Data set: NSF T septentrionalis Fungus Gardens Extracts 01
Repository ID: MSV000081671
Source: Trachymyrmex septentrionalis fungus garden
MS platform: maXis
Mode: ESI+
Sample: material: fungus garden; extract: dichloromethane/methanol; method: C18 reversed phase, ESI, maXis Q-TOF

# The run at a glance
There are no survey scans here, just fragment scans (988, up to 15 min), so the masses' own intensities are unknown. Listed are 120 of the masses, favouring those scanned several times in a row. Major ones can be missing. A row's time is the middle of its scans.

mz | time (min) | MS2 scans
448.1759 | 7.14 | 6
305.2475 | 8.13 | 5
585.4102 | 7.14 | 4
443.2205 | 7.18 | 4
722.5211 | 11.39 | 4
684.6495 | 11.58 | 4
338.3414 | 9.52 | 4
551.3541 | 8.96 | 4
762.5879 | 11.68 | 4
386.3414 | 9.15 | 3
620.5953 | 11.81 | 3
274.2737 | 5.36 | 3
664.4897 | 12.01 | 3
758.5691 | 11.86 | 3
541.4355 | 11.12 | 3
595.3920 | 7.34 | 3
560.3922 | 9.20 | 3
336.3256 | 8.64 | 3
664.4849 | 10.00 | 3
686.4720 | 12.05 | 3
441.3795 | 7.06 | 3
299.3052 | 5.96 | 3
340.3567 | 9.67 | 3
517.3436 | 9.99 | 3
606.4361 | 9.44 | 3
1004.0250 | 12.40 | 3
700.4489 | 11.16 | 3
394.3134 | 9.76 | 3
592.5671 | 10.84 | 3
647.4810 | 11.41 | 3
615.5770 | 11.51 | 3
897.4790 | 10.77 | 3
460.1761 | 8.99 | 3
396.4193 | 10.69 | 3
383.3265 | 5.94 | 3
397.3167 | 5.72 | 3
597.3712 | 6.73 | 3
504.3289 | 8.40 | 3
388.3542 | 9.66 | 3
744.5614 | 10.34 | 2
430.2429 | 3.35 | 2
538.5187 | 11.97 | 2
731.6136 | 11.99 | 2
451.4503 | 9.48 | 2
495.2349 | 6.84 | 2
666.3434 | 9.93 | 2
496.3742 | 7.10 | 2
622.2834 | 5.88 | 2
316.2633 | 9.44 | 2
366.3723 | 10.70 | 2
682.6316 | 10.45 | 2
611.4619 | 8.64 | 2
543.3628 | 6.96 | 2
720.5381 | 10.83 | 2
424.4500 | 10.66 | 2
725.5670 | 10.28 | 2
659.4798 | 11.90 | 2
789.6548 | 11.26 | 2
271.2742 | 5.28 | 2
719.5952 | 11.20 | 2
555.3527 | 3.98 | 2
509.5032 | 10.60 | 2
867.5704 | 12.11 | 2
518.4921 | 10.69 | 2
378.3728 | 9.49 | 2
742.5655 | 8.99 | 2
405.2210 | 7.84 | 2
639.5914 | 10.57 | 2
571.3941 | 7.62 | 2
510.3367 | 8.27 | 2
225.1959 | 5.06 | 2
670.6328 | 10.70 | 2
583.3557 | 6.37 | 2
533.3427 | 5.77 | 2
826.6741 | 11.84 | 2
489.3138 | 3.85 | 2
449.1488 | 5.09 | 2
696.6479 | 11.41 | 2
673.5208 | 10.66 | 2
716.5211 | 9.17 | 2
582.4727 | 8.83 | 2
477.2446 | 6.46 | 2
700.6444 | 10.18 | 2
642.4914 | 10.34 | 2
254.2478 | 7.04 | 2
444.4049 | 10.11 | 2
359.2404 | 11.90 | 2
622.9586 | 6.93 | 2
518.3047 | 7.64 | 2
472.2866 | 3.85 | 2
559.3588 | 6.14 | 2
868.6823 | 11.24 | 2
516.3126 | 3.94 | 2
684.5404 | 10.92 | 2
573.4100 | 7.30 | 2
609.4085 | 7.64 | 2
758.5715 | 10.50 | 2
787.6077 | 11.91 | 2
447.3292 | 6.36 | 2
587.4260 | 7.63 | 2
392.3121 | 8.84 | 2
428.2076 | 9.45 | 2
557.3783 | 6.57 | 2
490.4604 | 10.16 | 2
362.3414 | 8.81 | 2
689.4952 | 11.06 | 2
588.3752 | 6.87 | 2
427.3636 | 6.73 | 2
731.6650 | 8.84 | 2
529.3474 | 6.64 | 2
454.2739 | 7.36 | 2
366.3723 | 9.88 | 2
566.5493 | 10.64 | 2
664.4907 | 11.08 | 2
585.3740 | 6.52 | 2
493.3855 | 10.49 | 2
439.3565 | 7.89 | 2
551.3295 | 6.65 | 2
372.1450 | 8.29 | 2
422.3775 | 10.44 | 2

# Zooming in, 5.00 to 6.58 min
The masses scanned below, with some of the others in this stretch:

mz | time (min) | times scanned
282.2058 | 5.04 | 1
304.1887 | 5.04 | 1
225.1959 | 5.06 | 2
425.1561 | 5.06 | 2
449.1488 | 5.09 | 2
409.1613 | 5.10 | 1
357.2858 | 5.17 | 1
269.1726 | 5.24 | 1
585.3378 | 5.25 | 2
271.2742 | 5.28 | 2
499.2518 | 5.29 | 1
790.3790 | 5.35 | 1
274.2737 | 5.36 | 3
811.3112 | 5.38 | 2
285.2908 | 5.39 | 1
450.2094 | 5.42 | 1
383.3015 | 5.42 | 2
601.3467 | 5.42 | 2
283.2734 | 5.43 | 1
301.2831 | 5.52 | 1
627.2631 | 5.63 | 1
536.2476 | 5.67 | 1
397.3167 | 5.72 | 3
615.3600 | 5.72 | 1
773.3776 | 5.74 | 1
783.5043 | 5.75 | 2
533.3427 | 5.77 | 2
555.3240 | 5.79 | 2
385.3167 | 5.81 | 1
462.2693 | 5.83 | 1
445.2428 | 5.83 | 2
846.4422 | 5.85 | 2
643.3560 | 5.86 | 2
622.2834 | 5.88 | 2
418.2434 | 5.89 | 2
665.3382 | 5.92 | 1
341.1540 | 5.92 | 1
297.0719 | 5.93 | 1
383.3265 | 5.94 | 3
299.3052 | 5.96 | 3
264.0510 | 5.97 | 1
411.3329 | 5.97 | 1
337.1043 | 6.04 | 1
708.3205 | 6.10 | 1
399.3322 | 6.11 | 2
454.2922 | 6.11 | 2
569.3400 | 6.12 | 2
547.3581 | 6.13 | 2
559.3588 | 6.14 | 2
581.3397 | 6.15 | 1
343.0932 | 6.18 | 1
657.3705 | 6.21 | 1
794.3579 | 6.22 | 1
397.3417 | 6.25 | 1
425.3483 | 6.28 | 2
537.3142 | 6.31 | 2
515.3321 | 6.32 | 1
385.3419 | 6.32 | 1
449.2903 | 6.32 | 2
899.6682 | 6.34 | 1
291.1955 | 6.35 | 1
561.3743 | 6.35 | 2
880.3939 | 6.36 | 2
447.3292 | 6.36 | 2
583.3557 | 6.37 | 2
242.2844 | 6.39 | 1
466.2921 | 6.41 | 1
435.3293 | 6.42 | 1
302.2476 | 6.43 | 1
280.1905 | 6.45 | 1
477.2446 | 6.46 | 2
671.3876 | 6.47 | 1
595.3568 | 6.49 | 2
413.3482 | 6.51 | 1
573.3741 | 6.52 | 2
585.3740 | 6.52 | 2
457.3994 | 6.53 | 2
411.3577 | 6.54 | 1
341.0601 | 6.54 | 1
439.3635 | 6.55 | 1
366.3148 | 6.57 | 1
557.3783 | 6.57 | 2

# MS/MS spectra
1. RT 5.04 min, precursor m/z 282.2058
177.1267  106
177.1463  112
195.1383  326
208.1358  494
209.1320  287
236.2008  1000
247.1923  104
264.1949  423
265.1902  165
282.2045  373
The ion is C16H28NO3+.
Assigned peaks: 177.1267 C12H17O+; 195.1383 C12H19O2+ (loss of C4H9NO); 236.2008 C15H26NO+ (loss of CH2O2); 247.1923 C16H25NO+•; 264.1949 C16H26NO2+ (loss of H2O); 282.2045 C16H28NO3+ precursor

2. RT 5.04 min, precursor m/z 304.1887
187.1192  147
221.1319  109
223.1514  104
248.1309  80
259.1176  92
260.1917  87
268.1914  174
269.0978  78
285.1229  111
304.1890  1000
The ion is C16H27NNaO3+. Another ion of the same compound would help confirm this.

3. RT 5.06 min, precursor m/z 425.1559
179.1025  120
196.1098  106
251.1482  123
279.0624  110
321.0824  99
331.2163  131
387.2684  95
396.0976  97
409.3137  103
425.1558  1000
Ion formula probably C22H26NaO7+. This scan alone may not settle the call.

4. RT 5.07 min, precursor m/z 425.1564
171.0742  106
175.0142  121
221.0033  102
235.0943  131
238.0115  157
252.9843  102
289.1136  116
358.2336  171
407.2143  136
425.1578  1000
Ion formula probably C22H26NaO7+. This scan alone may not settle the call.

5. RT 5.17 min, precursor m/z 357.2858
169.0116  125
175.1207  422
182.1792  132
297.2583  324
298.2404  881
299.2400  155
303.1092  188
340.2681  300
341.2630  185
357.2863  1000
Ion formula probably C18H37N4O3+.

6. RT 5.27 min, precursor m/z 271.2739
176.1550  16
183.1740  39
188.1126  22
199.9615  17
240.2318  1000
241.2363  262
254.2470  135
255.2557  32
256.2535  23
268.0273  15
[M+H]+ of C16H34N2O; a weak lead is N-[3-(methylamino)propyl]dodecanamide, CCCCCCCCCCCC(=O)NCCCNC or something close to it.
Assigned peaks: 240.2318 C15H30NO+ (loss of CH5N); 254.2470 C16H32NO+ (loss of NH3)

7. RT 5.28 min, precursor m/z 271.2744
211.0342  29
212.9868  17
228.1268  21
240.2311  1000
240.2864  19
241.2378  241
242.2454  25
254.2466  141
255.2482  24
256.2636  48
C16H35N2O+; most likely C16H34N2O as [M+H]+. No structure assigned. This scan alone may not settle the call.
Assigned peaks: 240.2311 C15H30NO+ (loss of CH5N); 254.2466 C16H32NO+ (loss of NH3)
Ranked candidates for C16H34N2O [M+H]+: N-[3-(methylamino)propyl]dodecanamide, CCCCCCCCCCCC(=O)NCCCNC 0.27; N-(3-aminopropyl)-N-methyldodecanamide, CCCCCCCCCCCC(=O)N(C)CCCN 0.06; not listed 0.67

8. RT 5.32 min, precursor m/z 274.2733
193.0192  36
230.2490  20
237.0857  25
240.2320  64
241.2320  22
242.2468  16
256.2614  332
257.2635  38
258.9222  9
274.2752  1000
The ion is C16H36NO2+. This scan alone may not settle the call.

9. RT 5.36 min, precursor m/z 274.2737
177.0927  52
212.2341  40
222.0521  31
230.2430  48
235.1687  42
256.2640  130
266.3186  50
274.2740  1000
The ion is C16H36NO2+.

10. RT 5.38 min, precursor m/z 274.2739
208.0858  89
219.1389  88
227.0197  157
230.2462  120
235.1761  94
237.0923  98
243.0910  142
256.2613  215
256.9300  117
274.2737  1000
Ion formula probably C16H36NO2+.

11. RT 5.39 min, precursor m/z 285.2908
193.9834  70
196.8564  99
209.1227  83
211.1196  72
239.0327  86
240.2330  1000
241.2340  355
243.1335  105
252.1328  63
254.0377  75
C17H37N2O+; most likely C17H36N2O as [M+H]+. No structure assigned. This scan alone may not settle the call.
Assigned peaks: 240.2330 C15H30NO+ (loss of C2H7N)
Ranked candidates for C17H36N2O [M+H]+: N-[3-(Dimethylamino)propyl]dodecanamide, CCCCCCCCCCCC(=O)NCCCN(C)C 0.25; N-[2-(dimethylamino)ethyl]tridecanamide, CCCCCCCCCCCCC(=O)NCCN(C)C 0.10; N-[3-(ethylamino)propyl]dodecanamide, CCCCCCCCCCCC(=O)NCCCNCC 0.03; not listed 0.62

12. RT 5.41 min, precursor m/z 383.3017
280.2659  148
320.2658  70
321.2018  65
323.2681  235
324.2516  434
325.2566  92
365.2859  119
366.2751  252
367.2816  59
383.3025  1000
C20H39N4O3+; most likely C20H38N4O3 as [M+H]+. No structure assigned.
Assigned peaks: 323.2681 C19H35N2O2+ (loss of CH4N2O); 366.2751 C20H36N3O3+ (loss of NH3); 367.2816 C20H37N3O3+•; 383.3025 C20H39N4O3+ precursor

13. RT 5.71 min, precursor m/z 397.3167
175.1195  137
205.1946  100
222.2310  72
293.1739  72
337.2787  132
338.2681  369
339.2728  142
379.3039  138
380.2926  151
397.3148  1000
The ion is C21H41N4O3+. This scan alone may not settle the call.

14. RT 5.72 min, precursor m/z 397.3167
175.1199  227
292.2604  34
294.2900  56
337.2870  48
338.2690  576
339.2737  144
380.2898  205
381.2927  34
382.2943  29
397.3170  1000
C21H41N4O3+; most likely C21H40N4O3 as [M+H]+. No structure assigned. Likely class: Carboxylic acids and derivatives.
Assigned peaks: 292.2604 C14H34N3O3+; 294.2900 C18H36N3+; 338.2690 C20H36NO3+ (loss of CH5N3); 380.2898 C21H38N3O3+ (loss of NH3); 397.3170 C21H41N4O3+ precursor

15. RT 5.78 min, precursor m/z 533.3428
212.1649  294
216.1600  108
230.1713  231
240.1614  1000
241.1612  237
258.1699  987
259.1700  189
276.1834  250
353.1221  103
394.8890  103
Ion formula probably C26H49N2O9+.
Assigned peaks: 212.1649 C12H22NO2+; 216.1600 C11H22NO3+; 240.1614 C16H20N2+•; 258.1699 C13H24NO4+; 259.1700 C17H23O2+; 276.1834 C16H24N2O2+•

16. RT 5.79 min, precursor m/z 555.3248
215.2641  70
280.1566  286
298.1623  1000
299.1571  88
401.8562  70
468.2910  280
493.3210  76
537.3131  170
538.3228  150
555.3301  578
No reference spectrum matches. Ranked ion formulas (unconfirmed): C32H47N2O4S+, score 0.65. Under C32H47N2O4S+: fragment formulas: 537.3131 C32H45N2O3S+, 299.1571 C18H23N2S+, 298.1623 C19H24NS+, 280.1566 C12H26NO4S+. Losses from the precursor: H2O to 537.3131.

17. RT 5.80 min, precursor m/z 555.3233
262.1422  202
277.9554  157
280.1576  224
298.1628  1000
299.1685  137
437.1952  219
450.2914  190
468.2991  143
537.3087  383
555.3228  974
Ion formula probably C26H48N2NaO9+. Another ion of the same compound would help confirm this.

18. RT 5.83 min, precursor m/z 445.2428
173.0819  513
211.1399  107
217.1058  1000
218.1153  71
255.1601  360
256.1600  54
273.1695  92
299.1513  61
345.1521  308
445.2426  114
Ion formula probably C22H37O9+. Another ion of the same compound would help confirm this.

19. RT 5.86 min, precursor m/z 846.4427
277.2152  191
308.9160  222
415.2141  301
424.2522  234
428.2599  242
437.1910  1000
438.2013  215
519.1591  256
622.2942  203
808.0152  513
Ion formula probably C48H64NO12+. Another ion of the same compound would help confirm this.

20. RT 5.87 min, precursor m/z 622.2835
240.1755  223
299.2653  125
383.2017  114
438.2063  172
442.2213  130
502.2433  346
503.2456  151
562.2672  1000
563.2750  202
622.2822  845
Ion formula probably C29H45NNaO12+. This scan alone may not settle the call.

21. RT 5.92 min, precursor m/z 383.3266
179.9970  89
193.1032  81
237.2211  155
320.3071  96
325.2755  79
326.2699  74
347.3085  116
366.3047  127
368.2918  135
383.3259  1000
Ion formula probably C22H43N2O3+.

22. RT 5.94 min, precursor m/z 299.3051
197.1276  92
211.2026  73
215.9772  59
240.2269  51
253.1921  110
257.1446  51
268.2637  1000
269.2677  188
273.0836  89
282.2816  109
C18H39N2O+; most likely C18H38N2O as [M+H]+. No structure assigned. This scan alone may not settle the call.
Assigned peaks: 268.2637 C17H34NO+ (loss of CH5N)

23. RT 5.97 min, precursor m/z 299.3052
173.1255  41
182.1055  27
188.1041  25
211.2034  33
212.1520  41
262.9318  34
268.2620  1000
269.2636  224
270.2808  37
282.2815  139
C18H39N2O+; most likely C18H38N2O as [M+H]+. No structure assigned. This scan alone may not settle the call.
Assigned peaks: 268.2620 C17H34NO+ (loss of CH5N)

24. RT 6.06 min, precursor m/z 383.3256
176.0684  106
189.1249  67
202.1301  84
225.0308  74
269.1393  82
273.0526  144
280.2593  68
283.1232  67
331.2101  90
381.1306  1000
Ion formula probably C22H43N2O3+. This scan alone may not settle the call. Some main peaks are unassigned, so the spectrum may be mixed.

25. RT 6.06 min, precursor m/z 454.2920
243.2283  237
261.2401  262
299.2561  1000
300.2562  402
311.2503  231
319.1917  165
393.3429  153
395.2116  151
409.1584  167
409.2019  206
Ion formula probably C21H45NO7P+.

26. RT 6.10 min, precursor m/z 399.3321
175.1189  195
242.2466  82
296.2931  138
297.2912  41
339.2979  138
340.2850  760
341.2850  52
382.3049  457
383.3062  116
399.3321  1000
C21H43N4O3+; most likely C21H42N4O3 as [M+H]+. No structure assigned. Likely class: Carboxylic acids and derivatives.
Assigned peaks: 175.1189 C6H15N4O2+; 297.2912 C18H37N2O+; 340.2850 C20H38NO3+ (loss of CH5N3); 382.3049 C21H40N3O3+ (loss of NH3); 399.3321 C21H43N4O3+ precursor

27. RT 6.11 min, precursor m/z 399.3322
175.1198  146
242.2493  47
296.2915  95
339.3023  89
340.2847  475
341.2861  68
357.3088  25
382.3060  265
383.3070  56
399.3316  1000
C21H43N4O3+; most likely C21H42N4O3 as [M+H]+. No structure assigned. This scan alone may not settle the call.
Assigned peaks: 340.2847 C20H38NO3+ (loss of CH5N3); 382.3060 C21H40N3O3+ (loss of NH3); 399.3316 C21H43N4O3+ precursor

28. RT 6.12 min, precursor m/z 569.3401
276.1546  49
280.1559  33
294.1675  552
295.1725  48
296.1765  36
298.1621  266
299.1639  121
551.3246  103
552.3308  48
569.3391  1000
C27H50N2NaO9+; most likely C27H50N2O9 as [M+Na]+. No structure assigned.
Assigned peaks: 294.1675 C14H25NNaO4+; 298.1621 C13H25NNaO5+; 569.3391 C27H50N2NaO9+ precursor

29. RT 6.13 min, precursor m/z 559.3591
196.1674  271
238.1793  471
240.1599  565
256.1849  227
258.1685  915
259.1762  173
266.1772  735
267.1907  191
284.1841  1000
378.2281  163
Ion formula probably C28H51N2O9+.
Assigned peaks: 238.1793 C14H24NO2+; 240.1599 C13H22NO3+; 258.1685 C13H24NO4+; 266.1772 C18H22N2+•; 267.1907 C11H27N2O5+; 284.1841 C15H26NO4+

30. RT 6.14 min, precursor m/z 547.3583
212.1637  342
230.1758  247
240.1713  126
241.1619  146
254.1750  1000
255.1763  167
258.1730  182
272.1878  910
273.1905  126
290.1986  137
Elutes with scan 28, and together they fit one molecule, C27H50N2O9, as [M+Na]+ there and [M+H]+ here. That would make the ion C27H51N2O9+.
Assigned peaks: 212.1637 C12H22NO2+; 230.1758 C12H24NO3+; 254.1750 C14H24NO3+; 258.1730 C16H22N2O+•; 272.1878 C17H24N2O+•; 290.1986 C17H26N2O2+•

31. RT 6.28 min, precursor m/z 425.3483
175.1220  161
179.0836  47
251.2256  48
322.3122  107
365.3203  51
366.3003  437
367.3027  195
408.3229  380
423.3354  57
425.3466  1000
C23H45N4O3+; most likely C23H44N4O3 as [M+H]+. No structure assigned.
Assigned peaks: 175.1220 C11H15N2+; 366.3003 C22H40NO3+ (loss of CH5N3); 408.3229 C23H42N3O3+ (loss of NH3); 425.3466 C23H45N4O3+ precursor

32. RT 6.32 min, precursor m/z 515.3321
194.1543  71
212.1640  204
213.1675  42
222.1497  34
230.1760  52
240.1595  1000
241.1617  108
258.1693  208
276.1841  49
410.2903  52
The ion is C26H47N2O8+. Likely class: Macrolides and analogues.
Assigned peaks: 194.1543 C12H20NO+; 212.1640 C12H22NO2+; 240.1595 C13H22NO3+; 258.1693 C13H24NO4+; 410.2903 C23H40NO5+

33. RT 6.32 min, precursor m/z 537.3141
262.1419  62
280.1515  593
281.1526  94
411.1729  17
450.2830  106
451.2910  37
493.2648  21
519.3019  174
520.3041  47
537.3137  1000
The ion is C26H46N2NaO8+.
Assigned peaks: 262.1419 C13H21NNaO3+; 280.1515 C13H23NNaO4+; 519.3019 C26H44N2NaO7+ (loss of H2O); 537.3137 C26H46N2NaO8+ precursor

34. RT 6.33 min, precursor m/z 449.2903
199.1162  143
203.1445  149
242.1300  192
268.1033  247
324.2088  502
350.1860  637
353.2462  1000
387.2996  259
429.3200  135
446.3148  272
[M+H]+ of C27H36N4O2; best candidate, uncertain: O=C(Nc1ccc(Cc2ccc(NC(=O)NC3CCCCC3)cc2)cc1)NC1CCCCC1. This scan alone may not settle the call.
Assigned peaks: 242.1300 C16H18O2+•; 324.2088 C22H28O2+•; 350.1860 C21H24N3O2+ (loss of C6H13N); 353.2462 C24H33O2+ (loss of C3H4N4)
Ranked candidates for C27H36N4O2 [M+H]+: O=C(Nc1ccc(Cc2ccc(NC(=O)NC3CCCCC3)cc2)cc1)NC1CCCCC1 0.52; not listed 0.48

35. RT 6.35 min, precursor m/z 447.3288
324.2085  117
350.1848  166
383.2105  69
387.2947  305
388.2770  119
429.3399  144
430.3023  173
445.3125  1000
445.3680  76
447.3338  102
Appears at about the same time as scan 31, and the two masses fit one molecule, C23H44N4O3, as [M+H]+ there and [M+Na]+ here. So this ion is probably C23H44N4NaO3+.

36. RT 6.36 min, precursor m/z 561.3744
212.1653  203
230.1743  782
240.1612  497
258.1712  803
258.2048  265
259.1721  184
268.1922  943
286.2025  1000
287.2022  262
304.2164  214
Ion formula probably C28H53N2O9+. This scan alone may not settle the call.
Assigned peaks: 212.1653 C12H22NO2+; 230.1743 C12H24NO3+; 240.1612 C16H20N2+•; 258.1712 C16H22N2O+•; 268.1922 C18H24N2+•; 286.2025 C18H26N2O+•

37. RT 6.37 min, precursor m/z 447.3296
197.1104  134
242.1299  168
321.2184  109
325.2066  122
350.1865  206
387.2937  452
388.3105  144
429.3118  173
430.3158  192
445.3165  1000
Comes out with scan 31, and together they fit one molecule, C23H44N4O3, as [M+H]+ there and [M+Na]+ here. So this ion is probably C23H44N4NaO3+.

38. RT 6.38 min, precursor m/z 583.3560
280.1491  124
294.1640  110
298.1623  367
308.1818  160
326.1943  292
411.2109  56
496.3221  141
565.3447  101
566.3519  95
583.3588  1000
Ion formula probably C28H52N2NaO9+.
Assigned peaks: 298.1623 C13H25NNaO5+; 308.1818 C15H27NNaO4+; 326.1943 C15H29NNaO5+; 411.2109 C18H32N2NaO7+; 496.3221 C25H47NNaO7+ (loss of C3H5NO2); 565.3447 C28H50N2NaO8+ (loss of H2O); 566.3519 C28H51N2NaO8+•; 583.3588 C28H52N2NaO9+ precursor

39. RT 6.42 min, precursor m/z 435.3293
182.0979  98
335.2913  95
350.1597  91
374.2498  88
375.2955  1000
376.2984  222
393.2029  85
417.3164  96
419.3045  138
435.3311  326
The ion is C22H44N4NaO3+. Another ion of the same compound would help confirm this.

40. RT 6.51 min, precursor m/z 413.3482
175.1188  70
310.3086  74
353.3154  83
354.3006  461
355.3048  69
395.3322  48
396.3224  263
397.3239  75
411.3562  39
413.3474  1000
C22H45N4O3+; most likely C22H44N4O3 as [M+H]+. No structure assigned. Likely class: Carboxylic acids and derivatives.
Assigned peaks: 175.1188 C6H15N4O2+; 353.3154 C21H41N2O2+ (loss of CH4N2O); 354.3006 C21H40NO3+ (loss of CH5N3); 396.3224 C22H42N3O3+ (loss of NH3); 413.3474 C22H45N4O3+ precursor
Ranked candidates for C22H44N4O3 [M+H]+: C16:0 N-Acyl Arginine, CCCCCCCCCCCCCCCC(=O)NC(CCCN=C(N)N)C(=O)O 0.11; not listed 0.89

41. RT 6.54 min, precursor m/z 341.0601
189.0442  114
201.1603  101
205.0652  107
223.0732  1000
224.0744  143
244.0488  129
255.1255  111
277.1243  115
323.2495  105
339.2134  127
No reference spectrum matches. Ranked ion formulas (unconfirmed): C14H14FN2O5S+, score 0.13.

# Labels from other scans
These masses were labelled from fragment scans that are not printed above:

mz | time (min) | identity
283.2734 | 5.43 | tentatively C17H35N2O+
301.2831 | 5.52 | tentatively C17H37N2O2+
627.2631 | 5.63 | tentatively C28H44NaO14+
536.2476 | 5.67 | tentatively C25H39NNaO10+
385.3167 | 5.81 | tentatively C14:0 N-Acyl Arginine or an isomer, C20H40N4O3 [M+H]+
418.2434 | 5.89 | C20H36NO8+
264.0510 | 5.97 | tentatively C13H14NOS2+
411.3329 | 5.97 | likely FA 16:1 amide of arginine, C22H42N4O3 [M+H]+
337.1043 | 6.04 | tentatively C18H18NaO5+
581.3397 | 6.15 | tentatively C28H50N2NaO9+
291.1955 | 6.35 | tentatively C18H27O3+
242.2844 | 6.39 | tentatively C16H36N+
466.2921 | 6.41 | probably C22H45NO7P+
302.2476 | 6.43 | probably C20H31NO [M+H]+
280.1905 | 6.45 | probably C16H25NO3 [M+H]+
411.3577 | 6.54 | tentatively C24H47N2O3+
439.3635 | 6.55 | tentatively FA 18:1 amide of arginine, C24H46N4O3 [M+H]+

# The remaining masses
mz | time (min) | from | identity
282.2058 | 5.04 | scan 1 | C16H28NO3+
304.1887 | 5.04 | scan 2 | probably C16H27NNaO3+
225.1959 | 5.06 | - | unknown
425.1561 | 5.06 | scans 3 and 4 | tentatively C22H26NaO7+
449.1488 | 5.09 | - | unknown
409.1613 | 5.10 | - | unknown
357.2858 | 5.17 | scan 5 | tentatively C18H37N4O3+
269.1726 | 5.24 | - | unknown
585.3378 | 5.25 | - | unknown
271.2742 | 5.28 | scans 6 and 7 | tentatively N-[3-(methylamino)propyl]dodecanamide or an isomer, C16H34N2O [M+H]+, usually a lab contaminant
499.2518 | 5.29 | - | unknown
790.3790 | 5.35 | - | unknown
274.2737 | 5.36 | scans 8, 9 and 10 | probably C16H36NO2+
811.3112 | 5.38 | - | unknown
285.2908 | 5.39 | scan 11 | probably C17H36N2O [M+H]+
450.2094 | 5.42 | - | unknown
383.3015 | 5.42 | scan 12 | probably C20H38N4O3 [M+H]+
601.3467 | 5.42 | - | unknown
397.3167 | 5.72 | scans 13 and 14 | probably C21H40N4O3 [M+H]+
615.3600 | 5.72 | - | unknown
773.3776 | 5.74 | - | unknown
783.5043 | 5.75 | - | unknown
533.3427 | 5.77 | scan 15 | tentatively C26H49N2O9+
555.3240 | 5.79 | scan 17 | tentatively C26H48N2NaO9+
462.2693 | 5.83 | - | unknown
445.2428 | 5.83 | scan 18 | tentatively C22H37O9+
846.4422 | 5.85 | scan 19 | tentatively C48H64NO12+
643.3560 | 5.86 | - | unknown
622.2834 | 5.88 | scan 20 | tentatively C29H45NNaO12+
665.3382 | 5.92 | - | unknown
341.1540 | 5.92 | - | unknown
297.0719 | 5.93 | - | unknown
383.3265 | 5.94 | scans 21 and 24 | tentatively C22H43N2O3+
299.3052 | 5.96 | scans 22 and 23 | probably C18H38N2O [M+H]+
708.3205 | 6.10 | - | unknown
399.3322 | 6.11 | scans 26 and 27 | probably C21H42N4O3 [M+H]+
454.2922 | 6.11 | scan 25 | tentatively C21H45NO7P+
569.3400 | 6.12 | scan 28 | probably C27H50N2O9 [M+Na]+
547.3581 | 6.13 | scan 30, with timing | probably [M+H]+ of the molecule that gives 569.3400 (C27H50N2O9)
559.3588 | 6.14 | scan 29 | tentatively C28H51N2O9+
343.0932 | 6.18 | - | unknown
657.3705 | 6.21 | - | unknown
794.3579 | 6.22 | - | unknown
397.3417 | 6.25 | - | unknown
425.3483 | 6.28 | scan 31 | probably C23H44N4O3 [M+H]+
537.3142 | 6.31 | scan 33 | C26H46N2NaO8+
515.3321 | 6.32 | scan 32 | C26H47N2O8+
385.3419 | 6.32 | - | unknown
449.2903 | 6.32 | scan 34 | tentatively O=C(Nc1ccc(Cc2ccc(NC(=O)NC3CCCCC3)cc2)cc1)NC1CCCCC1, C27H36N4O2 [M+H]+, usually a lab contaminant
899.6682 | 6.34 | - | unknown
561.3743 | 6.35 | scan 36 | tentatively C28H53N2O9+
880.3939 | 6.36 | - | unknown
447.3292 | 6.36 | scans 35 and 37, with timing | probably [M+Na]+ of the molecule that gives 425.3483 (C23H44N4O3)
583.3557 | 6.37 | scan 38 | tentatively C28H52N2NaO9+
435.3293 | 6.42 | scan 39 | probably C22H44N4NaO3+
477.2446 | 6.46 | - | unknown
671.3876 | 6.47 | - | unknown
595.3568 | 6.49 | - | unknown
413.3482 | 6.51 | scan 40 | probably C22H44N4O3 [M+H]+
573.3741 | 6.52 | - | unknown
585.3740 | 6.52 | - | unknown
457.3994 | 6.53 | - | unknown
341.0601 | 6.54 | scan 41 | unknown
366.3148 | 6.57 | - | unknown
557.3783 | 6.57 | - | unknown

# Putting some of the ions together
- At 6.12 min, 2 masses probably come from one molecule, C27H50N2O9: 569.3400 [M+Na]+ and 547.3581 [M+H]+.
- At 6.28 min, 2 masses probably come from one molecule, C23H44N4O3: 425.3483 [M+H]+ and 447.3292 [M+Na]+.